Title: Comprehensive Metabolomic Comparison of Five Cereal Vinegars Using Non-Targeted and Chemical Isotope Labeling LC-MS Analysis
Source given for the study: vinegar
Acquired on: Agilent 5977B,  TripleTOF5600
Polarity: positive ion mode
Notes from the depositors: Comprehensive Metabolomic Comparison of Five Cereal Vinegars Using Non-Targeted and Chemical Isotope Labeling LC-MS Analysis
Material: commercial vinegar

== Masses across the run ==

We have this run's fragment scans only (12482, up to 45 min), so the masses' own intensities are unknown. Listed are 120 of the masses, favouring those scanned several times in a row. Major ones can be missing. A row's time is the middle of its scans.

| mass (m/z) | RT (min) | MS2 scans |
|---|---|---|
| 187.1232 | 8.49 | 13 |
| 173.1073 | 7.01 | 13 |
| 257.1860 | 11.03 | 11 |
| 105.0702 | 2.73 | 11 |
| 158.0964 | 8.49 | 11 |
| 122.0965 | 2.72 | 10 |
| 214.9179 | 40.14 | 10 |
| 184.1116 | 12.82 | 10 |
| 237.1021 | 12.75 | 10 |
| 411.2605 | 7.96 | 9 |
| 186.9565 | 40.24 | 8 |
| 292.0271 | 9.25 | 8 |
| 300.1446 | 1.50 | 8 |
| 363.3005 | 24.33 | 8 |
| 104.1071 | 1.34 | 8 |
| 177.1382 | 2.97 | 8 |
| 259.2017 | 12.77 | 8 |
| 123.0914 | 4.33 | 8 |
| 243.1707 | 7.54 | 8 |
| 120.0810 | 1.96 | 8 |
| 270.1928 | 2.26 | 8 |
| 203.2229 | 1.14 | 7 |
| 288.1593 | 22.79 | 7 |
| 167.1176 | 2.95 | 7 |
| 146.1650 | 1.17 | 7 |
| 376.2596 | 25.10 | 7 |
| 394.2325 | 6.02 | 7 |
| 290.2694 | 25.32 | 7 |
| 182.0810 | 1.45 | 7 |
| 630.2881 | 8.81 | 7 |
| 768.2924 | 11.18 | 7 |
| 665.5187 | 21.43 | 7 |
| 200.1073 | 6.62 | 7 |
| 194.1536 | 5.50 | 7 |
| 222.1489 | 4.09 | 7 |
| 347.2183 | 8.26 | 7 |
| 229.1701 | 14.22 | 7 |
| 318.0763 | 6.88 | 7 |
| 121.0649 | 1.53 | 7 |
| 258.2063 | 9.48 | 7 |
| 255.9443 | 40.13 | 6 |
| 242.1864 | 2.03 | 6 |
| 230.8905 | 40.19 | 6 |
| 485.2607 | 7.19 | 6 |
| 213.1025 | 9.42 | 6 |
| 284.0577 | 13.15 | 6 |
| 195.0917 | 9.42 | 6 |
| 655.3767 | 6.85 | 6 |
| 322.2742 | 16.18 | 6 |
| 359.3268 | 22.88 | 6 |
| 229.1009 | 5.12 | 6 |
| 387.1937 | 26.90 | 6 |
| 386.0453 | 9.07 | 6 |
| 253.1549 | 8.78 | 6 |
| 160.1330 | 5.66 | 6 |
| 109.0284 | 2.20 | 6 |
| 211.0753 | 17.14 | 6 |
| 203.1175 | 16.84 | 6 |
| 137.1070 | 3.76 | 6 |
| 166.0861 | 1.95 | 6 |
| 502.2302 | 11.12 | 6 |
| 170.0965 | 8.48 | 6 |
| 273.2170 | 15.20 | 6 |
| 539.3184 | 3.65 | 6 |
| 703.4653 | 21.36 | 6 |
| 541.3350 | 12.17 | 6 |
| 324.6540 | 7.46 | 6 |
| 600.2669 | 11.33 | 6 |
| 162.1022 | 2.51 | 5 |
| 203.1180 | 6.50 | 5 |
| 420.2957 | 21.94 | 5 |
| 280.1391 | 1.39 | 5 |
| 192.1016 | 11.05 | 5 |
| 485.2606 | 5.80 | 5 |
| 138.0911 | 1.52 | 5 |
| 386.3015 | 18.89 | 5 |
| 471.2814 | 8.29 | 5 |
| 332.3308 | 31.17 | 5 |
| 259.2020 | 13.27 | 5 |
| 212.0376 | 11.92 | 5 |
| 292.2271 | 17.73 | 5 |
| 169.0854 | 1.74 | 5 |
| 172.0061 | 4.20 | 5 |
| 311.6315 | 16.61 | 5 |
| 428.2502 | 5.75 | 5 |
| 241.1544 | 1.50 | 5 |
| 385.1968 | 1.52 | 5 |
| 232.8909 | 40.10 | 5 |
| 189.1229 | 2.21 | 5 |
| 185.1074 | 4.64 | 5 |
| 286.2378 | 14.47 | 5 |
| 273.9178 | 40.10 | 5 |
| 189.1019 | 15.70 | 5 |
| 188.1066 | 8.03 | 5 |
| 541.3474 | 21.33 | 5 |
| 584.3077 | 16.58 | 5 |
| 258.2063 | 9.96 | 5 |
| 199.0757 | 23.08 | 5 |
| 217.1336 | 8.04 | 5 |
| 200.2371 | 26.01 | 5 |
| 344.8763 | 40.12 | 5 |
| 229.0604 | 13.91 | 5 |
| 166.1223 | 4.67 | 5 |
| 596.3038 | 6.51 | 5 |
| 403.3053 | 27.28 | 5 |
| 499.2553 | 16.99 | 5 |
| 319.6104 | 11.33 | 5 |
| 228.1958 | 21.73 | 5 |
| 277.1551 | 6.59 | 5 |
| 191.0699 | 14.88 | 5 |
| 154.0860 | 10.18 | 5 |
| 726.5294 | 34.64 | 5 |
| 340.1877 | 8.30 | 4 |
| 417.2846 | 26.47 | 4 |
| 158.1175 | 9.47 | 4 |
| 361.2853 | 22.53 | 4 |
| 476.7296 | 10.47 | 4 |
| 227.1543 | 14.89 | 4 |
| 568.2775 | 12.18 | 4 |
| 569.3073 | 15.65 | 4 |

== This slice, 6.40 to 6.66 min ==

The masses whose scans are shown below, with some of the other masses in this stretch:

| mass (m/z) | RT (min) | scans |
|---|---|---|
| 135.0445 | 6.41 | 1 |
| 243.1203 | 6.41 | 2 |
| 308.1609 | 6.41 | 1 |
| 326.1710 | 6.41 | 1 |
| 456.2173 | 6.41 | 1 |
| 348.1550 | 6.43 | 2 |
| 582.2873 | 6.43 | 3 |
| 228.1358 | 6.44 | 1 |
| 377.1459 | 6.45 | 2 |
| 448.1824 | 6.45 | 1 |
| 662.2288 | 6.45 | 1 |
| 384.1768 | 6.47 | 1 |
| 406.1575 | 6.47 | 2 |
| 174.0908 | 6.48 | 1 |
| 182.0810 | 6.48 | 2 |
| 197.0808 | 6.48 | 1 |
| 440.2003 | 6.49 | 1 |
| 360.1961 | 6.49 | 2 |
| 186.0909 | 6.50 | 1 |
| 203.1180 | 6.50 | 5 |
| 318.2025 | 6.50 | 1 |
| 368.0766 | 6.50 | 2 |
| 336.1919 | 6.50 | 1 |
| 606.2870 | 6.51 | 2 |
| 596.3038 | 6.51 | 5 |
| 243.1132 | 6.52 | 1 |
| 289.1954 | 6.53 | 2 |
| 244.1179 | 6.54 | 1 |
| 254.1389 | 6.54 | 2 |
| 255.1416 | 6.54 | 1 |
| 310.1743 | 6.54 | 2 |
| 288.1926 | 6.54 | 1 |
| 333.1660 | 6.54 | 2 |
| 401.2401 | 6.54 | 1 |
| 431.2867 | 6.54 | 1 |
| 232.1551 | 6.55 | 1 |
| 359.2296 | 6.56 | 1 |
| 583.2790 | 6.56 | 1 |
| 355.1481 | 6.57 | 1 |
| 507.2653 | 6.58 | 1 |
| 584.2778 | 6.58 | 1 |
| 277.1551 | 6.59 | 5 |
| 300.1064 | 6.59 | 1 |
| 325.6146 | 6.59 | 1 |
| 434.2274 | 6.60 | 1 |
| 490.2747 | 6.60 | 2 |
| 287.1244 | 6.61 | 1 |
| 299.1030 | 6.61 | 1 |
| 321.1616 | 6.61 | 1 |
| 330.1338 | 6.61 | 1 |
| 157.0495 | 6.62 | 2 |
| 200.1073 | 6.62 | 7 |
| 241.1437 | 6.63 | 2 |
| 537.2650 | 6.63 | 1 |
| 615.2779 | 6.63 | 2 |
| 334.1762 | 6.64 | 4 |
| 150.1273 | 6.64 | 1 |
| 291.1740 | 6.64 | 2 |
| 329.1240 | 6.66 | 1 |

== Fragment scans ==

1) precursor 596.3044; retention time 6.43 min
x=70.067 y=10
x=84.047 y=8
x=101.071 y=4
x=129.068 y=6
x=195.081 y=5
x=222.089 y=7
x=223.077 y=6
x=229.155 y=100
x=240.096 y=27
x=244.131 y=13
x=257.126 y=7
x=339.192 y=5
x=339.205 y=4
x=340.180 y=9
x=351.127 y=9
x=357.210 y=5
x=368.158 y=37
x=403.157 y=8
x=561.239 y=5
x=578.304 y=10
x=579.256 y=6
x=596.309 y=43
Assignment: Likely formula C26H41N7O9 ([M+H]+, ion C26H42N7O9+). Class: Polypeptides.
Annotated peaks: 101.071 C4H9N2O+; 195.081 C14H11O+; 223.077 C15H11O2+; 229.155 C11H21N2O3+; 257.126 C10H17N4O4+; 351.127 C10H19N6O8+; 368.158 C15H22N5O6+; 596.309 C26H42N7O9+ precursor

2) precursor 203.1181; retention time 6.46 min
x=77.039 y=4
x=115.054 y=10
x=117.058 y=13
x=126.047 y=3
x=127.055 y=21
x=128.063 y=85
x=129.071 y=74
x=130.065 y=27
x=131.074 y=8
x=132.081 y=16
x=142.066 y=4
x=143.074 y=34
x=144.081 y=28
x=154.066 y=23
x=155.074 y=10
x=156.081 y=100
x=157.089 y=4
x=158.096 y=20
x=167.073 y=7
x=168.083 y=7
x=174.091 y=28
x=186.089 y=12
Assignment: Level 3: related to the [M+H]+ ion of a known compound, COC(=O)C1(C)NCCc2c1[nH]c1ccccc21, with -C2H2O (-42.0106 Da). That gives C12H14N2O ([M+H]+). Treat the relationship as a lead only.
Annotated peaks: 115.054 C9H7+ (loss of C3H8N2O); 117.058 C8H7N+•; 127.055 C10H7+ (loss of C2H8N2O); 128.063 C10H8+•; 129.071 C10H9+ (loss of C2H6N2O); 142.066 C10H8N+ (loss of C2H7NO); 143.074 C10H9N+•; 144.081 C10H10N+ (loss of C2H5NO); 154.066 C11H8N+; 155.074 C11H9N+•; 156.081 C11H10N+ (loss of CH5NO); 158.096 C11H12N+ (loss of CH3NO); 174.091 C11H12NO+ (loss of CH3N)

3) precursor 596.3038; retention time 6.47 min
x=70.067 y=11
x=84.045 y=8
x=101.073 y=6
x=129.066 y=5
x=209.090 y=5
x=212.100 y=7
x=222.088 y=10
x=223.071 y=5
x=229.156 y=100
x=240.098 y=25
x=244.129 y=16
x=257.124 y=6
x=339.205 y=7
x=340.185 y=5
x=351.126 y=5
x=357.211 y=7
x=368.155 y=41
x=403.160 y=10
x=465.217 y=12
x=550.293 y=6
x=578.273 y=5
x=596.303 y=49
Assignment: Likely formula C26H41N7O9 ([M+H]+, ion C26H42N7O9+). Class: Polypeptides.
Annotated peaks: 84.045 C4H6NO+; 129.066 C5H9N2O2+; 222.088 C10H12N3O3+; 229.156 C11H21N2O3+; 244.129 C10H18N3O4+; 351.126 C10H19N6O8+; 465.217 C25H29N4O5+; 596.303 C26H42N7O9+ precursor

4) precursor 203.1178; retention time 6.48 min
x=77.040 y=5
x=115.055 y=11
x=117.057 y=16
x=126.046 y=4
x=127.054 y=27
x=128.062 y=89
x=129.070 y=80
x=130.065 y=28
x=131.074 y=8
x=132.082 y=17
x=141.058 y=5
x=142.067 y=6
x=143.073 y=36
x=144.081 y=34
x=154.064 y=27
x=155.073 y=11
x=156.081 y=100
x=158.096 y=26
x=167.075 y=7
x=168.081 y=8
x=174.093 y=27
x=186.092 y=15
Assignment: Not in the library, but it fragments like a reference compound (COC(=O)C1(C)NCCc2c1[nH]c1ccccc21) offset by -42.0106 = -C2H2O. Ion C12H15N2O+, neutral C12H14N2O. The scaffold is a hypothesis.
Annotated peaks: 115.055 C9H7+ (loss of C3H8N2O); 117.057 C8H7N+•; 127.054 C10H7+ (loss of C2H8N2O); 128.062 C10H8+•; 129.070 C10H9+ (loss of C2H6N2O); 143.073 C10H9N+•; 144.081 C10H10N+ (loss of C2H5NO); 154.064 C11H8N+; 155.073 C11H9N+•; 156.081 C11H10N+ (loss of CH5NO); 158.096 C11H12N+ (loss of CH3NO); 168.081 C12H10N+ (loss of H2O + NH3); 174.093 C11H12NO+ (loss of CH3N); 186.092 C12H12NO+ (loss of NH3)

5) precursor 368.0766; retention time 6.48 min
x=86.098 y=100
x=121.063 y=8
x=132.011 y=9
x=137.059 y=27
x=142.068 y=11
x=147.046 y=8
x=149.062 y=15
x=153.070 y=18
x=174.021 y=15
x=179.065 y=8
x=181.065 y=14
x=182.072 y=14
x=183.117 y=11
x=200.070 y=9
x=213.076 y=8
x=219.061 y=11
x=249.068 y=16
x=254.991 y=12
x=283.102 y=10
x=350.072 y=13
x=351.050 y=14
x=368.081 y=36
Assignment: Precursor loses NH3 to 351.050.

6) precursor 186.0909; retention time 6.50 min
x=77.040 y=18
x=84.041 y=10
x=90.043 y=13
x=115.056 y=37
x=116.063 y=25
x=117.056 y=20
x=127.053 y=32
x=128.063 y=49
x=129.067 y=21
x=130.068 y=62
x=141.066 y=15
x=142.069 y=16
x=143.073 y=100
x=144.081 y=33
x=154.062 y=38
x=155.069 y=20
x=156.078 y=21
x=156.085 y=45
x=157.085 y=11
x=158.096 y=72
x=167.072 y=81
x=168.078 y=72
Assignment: Appears at about the same time as scan 2, and the two masses fit one molecule, C12H14N2O, as [M+H]+ there and [M+H-NH3]+ here. The ion is then C12H12NO+.

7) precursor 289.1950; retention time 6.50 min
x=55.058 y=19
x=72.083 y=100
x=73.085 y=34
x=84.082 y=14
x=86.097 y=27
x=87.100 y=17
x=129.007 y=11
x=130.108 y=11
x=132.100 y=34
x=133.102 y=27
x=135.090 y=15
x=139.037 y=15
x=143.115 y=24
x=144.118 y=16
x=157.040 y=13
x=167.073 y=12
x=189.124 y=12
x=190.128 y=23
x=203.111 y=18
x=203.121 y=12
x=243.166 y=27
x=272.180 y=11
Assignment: Ion formula probably C13H26N3O4+. What was isolated is the M+1 isotope of that ion.

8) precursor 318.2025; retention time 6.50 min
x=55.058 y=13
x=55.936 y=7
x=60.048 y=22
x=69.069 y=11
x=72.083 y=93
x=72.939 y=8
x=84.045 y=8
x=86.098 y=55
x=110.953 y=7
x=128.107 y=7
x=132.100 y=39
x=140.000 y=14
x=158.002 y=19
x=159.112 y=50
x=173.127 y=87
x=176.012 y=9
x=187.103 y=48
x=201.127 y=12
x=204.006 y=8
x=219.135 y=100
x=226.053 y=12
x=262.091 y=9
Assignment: Fragments with one fitting formula: 86.098 C5H12N+, 84.045 C4H6NO+, 69.069 C5H9+.

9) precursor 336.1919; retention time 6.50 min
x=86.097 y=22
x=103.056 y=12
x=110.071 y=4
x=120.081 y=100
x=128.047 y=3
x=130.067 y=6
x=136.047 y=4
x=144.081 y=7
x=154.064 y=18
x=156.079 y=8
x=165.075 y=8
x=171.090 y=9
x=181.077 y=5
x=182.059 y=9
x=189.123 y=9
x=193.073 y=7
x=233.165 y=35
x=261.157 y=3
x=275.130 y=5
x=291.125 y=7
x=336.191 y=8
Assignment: Likely formula C17H25N3O4 ([M+H]+, ion C17H26N3O4+).
Annotated peaks: 86.097 C5H12N+; 120.081 C8H10N+; 144.081 C10H10N+; 181.077 C12H9N2+; 189.123 C8H17N2O3+; 233.165 C14H21N2O+; 275.130 C16H19O4+ (loss of CH7N3); 336.191 C17H26N3O4+ precursor
Chance of each structure for C17H25N3O4 [M+H]+: 20% Phe-Ile-Gly, CCC(C)C(NC(=O)C(N)Cc1ccccc1)C(=O)NCC(=O)O; 10% Phe-Leu-Gly, CC(C)CC(NC(=O)C(N)Cc1ccccc1)C(=O)NCC(=O)O; 9% Phe-Gly-Ile, CCC(C)C(NC(=O)CNC(=O)C(N)Cc1ccccc1)C(=O)O; 5% Leu-Phe-Gly, CC(C)CC(N)C(=O)NC(Cc1ccccc1)C(=O)NCC(=O)O; 5% Phe-Gly-Leu, CC(C)CC(NC(=O)CNC(=O)C(N)Cc1ccccc1)C(=O)O; 51% other

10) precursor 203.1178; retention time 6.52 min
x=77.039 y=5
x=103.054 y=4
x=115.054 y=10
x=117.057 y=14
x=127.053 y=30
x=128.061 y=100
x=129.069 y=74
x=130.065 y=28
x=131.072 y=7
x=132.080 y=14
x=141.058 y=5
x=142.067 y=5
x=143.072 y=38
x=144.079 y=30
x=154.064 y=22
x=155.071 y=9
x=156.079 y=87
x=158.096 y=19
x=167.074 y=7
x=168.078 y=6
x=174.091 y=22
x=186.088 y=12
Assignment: The ion is C12H15N2O+. Possibly formed in the source.

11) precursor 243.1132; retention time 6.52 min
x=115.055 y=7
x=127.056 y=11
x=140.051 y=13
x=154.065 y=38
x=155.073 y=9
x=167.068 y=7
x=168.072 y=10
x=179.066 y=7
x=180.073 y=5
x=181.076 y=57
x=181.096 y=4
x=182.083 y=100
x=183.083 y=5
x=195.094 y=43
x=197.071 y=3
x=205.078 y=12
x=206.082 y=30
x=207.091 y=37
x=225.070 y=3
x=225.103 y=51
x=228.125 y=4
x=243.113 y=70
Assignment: Precursor loses H2O to 225.103. Fragments with one fitting formula: 115.055 C9H7+.

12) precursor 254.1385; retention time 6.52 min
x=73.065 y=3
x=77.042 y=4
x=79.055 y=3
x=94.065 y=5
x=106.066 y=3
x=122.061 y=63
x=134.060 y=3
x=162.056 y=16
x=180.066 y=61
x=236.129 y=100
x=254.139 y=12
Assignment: The ion is C13H20NO4+.
Annotated peaks: 94.065 C6H8N+; 122.061 C7H8NO+; 180.066 C9H10NO3+ (loss of C4H10O); 236.129 C13H18NO3+ (loss of H2O); 254.139 C13H20NO4+ precursor

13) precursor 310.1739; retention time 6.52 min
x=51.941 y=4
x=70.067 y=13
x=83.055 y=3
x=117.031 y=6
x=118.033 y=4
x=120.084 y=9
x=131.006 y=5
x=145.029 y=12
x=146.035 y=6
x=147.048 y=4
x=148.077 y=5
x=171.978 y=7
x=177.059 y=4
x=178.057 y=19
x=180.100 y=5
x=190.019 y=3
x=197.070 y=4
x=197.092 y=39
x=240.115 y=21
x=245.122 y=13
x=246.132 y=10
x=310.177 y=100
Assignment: Ion formula probably C13H25N3NaO4+. This ion alone may not settle the call.

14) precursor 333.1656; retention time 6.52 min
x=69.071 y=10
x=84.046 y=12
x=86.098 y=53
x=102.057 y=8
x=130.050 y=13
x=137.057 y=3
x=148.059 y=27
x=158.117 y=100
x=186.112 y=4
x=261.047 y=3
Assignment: Fragments with one fitting formula: 130.050 C5H8NO3+, 69.071 C5H9+.

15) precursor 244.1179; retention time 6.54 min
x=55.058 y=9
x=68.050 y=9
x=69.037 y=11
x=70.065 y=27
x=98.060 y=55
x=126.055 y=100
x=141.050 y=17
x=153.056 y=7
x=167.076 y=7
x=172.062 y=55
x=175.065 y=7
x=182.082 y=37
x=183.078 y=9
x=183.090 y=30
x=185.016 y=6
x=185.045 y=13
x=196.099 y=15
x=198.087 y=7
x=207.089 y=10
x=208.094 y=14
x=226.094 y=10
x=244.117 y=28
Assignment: Likely formula C11H17NO5 ([M+H]+, ion C11H18NO5+).
Annotated peaks: 68.050 C4H6N+; 70.065 C4H8N+; 98.060 C5H8NO+; 126.055 C6H8NO2+; 153.056 C8H9O3+ (loss of C3H9NO2); 172.062 C7H10NO4+ (loss of C4H8O); 182.082 C9H12NO3+ (loss of C2H6O2); 183.090 C9H13NO3+•; 185.045 C8H9O5+ (loss of C3H9N); 196.099 C10H14NO3+ (loss of CH4O2); 207.089 C11H13NO3+•; 244.117 C11H18NO5+ precursor

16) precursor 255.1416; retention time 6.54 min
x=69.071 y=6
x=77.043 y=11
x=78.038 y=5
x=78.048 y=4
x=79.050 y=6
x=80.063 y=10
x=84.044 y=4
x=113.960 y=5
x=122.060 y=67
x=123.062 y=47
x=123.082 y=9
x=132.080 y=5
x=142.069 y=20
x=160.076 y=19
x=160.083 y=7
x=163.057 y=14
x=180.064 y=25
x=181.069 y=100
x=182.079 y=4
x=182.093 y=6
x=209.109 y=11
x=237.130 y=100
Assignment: Ion formula probably C13H20NO4+. What was isolated is the M+1 isotope of that ion.

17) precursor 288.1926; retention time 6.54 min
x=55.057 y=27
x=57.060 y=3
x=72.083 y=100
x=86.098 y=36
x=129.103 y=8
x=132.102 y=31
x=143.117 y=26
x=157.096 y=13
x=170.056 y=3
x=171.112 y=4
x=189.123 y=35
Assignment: Ion formula probably C13H26N3O4+. A better scan would help confirm this. Some main peaks are unassigned, so the spectrum may be mixed.

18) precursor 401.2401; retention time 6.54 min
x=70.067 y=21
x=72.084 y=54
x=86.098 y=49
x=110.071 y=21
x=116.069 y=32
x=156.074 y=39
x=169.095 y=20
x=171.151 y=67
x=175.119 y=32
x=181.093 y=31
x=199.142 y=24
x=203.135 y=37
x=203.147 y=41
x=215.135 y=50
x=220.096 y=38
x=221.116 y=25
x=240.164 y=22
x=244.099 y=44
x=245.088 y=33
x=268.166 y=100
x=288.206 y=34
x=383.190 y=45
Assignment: Fragments with one fitting formula: 171.151 C9H19N2O+.

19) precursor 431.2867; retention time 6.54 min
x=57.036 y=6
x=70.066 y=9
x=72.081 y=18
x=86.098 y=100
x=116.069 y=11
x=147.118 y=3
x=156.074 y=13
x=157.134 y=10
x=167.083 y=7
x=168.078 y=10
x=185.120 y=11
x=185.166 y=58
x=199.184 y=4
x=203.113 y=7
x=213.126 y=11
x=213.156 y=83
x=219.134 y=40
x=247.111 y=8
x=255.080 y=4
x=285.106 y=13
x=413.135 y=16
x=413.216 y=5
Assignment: Likely formula C20H38N4O6 ([M+H]+, ion C20H39N4O6+).

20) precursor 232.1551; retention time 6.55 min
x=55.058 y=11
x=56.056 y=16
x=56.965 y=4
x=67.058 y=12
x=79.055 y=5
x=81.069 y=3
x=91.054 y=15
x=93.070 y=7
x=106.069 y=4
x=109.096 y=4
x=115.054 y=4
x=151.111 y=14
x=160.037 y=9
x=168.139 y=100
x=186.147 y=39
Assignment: Precursor loses CH2O2 + H2O to 168.139.

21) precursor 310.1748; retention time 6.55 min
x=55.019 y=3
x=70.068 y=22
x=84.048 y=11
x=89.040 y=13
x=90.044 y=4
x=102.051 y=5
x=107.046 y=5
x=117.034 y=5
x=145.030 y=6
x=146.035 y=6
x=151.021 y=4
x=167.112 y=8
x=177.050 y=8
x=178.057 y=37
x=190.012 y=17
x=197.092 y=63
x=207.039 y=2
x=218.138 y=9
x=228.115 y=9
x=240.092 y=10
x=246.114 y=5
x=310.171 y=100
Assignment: Fragments with one fitting formula: 89.040 C7H5+, 55.019 C3H3O+.

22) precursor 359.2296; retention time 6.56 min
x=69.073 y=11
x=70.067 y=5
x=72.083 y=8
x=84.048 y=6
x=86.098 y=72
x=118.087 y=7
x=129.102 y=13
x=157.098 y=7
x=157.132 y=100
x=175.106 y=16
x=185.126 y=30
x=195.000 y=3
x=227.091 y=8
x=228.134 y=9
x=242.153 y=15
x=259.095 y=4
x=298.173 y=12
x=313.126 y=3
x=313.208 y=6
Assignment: Fragments with one fitting formula: 118.087 C5H12NO2+, 86.098 C5H12N+.

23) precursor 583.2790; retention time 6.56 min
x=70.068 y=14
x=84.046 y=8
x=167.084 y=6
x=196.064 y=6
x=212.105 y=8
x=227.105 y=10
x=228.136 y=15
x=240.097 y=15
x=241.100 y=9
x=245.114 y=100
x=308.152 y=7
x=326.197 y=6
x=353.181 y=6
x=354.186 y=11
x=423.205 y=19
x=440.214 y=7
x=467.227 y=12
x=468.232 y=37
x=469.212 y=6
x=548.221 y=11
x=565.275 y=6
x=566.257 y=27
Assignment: Precursor loses NH3 to 566.257. Fragments with one fitting formula: 84.046 C4H6NO+.

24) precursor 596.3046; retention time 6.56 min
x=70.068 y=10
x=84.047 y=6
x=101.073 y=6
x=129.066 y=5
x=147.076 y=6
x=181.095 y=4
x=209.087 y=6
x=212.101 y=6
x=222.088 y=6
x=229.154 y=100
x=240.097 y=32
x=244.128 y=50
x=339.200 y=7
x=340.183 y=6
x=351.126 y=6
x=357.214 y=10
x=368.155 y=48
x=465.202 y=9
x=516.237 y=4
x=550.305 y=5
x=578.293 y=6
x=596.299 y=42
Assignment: Likely formula C26H41N7O9 ([M+H]+, ion C26H42N7O9+). Class: Polypeptides. A better scan would help confirm this.
Annotated peaks: 129.066 C5H9N2O2+; 222.088 C10H12N3O3+; 339.200 C11H27N6O6+; 351.126 C10H19N6O8+; 578.293 C26H40N7O8+ (loss of H2O); 596.299 C26H42N7O9+ precursor

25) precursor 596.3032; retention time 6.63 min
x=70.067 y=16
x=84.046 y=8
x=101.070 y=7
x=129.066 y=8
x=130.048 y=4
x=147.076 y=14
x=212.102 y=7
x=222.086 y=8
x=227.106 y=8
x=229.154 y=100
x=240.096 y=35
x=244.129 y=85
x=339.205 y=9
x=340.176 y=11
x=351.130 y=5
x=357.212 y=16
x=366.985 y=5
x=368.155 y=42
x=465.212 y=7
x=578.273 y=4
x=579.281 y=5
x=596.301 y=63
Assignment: Likely formula C26H41N7O9 ([M+H]+, ion C26H42N7O9+). A better scan would help confirm this.
Annotated peaks: 129.066 C5H9N2O2+; 229.154 C11H21N2O3+; 579.281 C26H39N6O9+ (loss of NH3); 596.301 C26H42N7O9+ precursor

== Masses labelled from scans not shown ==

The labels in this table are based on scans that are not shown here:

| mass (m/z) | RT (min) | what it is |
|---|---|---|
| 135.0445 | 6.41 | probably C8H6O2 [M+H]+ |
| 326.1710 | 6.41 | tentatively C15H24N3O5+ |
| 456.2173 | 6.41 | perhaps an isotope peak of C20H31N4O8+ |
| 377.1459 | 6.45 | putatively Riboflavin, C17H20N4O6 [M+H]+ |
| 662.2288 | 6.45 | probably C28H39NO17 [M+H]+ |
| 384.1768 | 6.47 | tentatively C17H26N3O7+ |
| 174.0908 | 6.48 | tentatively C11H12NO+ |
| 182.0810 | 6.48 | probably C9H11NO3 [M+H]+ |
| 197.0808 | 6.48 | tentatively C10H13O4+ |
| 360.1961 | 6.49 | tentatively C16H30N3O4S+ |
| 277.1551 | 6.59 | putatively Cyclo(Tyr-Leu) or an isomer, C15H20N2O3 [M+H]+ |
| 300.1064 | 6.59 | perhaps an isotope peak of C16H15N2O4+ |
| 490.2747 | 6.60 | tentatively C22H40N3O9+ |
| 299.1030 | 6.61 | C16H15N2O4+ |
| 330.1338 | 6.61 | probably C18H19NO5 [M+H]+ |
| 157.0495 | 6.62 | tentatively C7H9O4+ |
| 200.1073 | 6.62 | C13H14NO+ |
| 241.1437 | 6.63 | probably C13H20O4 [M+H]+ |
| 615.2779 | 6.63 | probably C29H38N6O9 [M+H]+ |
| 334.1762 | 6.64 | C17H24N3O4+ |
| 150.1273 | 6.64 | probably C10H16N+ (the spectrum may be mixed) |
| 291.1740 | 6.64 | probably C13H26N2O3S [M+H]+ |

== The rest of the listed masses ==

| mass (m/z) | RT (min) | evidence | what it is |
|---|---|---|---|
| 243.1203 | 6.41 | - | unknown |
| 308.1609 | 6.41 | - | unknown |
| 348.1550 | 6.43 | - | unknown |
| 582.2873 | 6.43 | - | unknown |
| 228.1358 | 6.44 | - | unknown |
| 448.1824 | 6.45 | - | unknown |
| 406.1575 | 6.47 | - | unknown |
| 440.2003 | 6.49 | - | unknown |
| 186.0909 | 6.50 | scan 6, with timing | probably [M+H-NH3]+ of the molecule that gives 203.1180 (C12H14N2O) |
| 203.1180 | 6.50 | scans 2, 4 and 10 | probably C12H14N2O [M+H]+ |
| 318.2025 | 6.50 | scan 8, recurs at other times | unknown (perhaps background, or a peak's tail) |
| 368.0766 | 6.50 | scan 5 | unknown |
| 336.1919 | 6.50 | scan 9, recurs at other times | probably C17H25N3O4 [M+H]+ (perhaps background, or a peak's tail) |
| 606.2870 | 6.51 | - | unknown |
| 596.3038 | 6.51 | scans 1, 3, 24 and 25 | probably C26H41N7O9 [M+H]+ |
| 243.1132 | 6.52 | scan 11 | unknown |
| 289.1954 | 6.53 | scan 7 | perhaps an isotope peak of C13H26N3O4+ |
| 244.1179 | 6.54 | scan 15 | probably C11H17NO5 [M+H]+ |
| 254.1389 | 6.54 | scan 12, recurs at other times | C13H20NO4+ (perhaps background, or a peak's tail) |
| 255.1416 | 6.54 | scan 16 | perhaps an isotope peak of C13H20NO4+ |
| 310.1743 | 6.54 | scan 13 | tentatively C13H25N3NaO4+ |
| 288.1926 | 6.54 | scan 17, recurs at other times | tentatively C13H26N3O4+ (the spectrum may be mixed) (perhaps background, or a peak's tail) |
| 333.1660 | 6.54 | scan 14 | unknown |
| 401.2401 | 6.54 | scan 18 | unknown |
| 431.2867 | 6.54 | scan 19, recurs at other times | probably C20H38N4O6 [M+H]+ (perhaps background, or a peak's tail) |
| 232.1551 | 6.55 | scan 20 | unknown |
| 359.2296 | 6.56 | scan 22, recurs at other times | unknown (perhaps background, or a peak's tail) |
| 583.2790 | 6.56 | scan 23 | unknown |
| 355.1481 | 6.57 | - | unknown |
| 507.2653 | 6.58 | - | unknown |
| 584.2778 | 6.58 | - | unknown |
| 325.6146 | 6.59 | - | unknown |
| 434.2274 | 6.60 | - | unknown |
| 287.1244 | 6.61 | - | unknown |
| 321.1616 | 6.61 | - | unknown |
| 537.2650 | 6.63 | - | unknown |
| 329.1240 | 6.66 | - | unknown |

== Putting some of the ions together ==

- At 6.50 min, 2 masses probably come from one molecule, C12H14N2O: 203.1180 [M+H]+ and 186.0909 [M+H-NH3]+.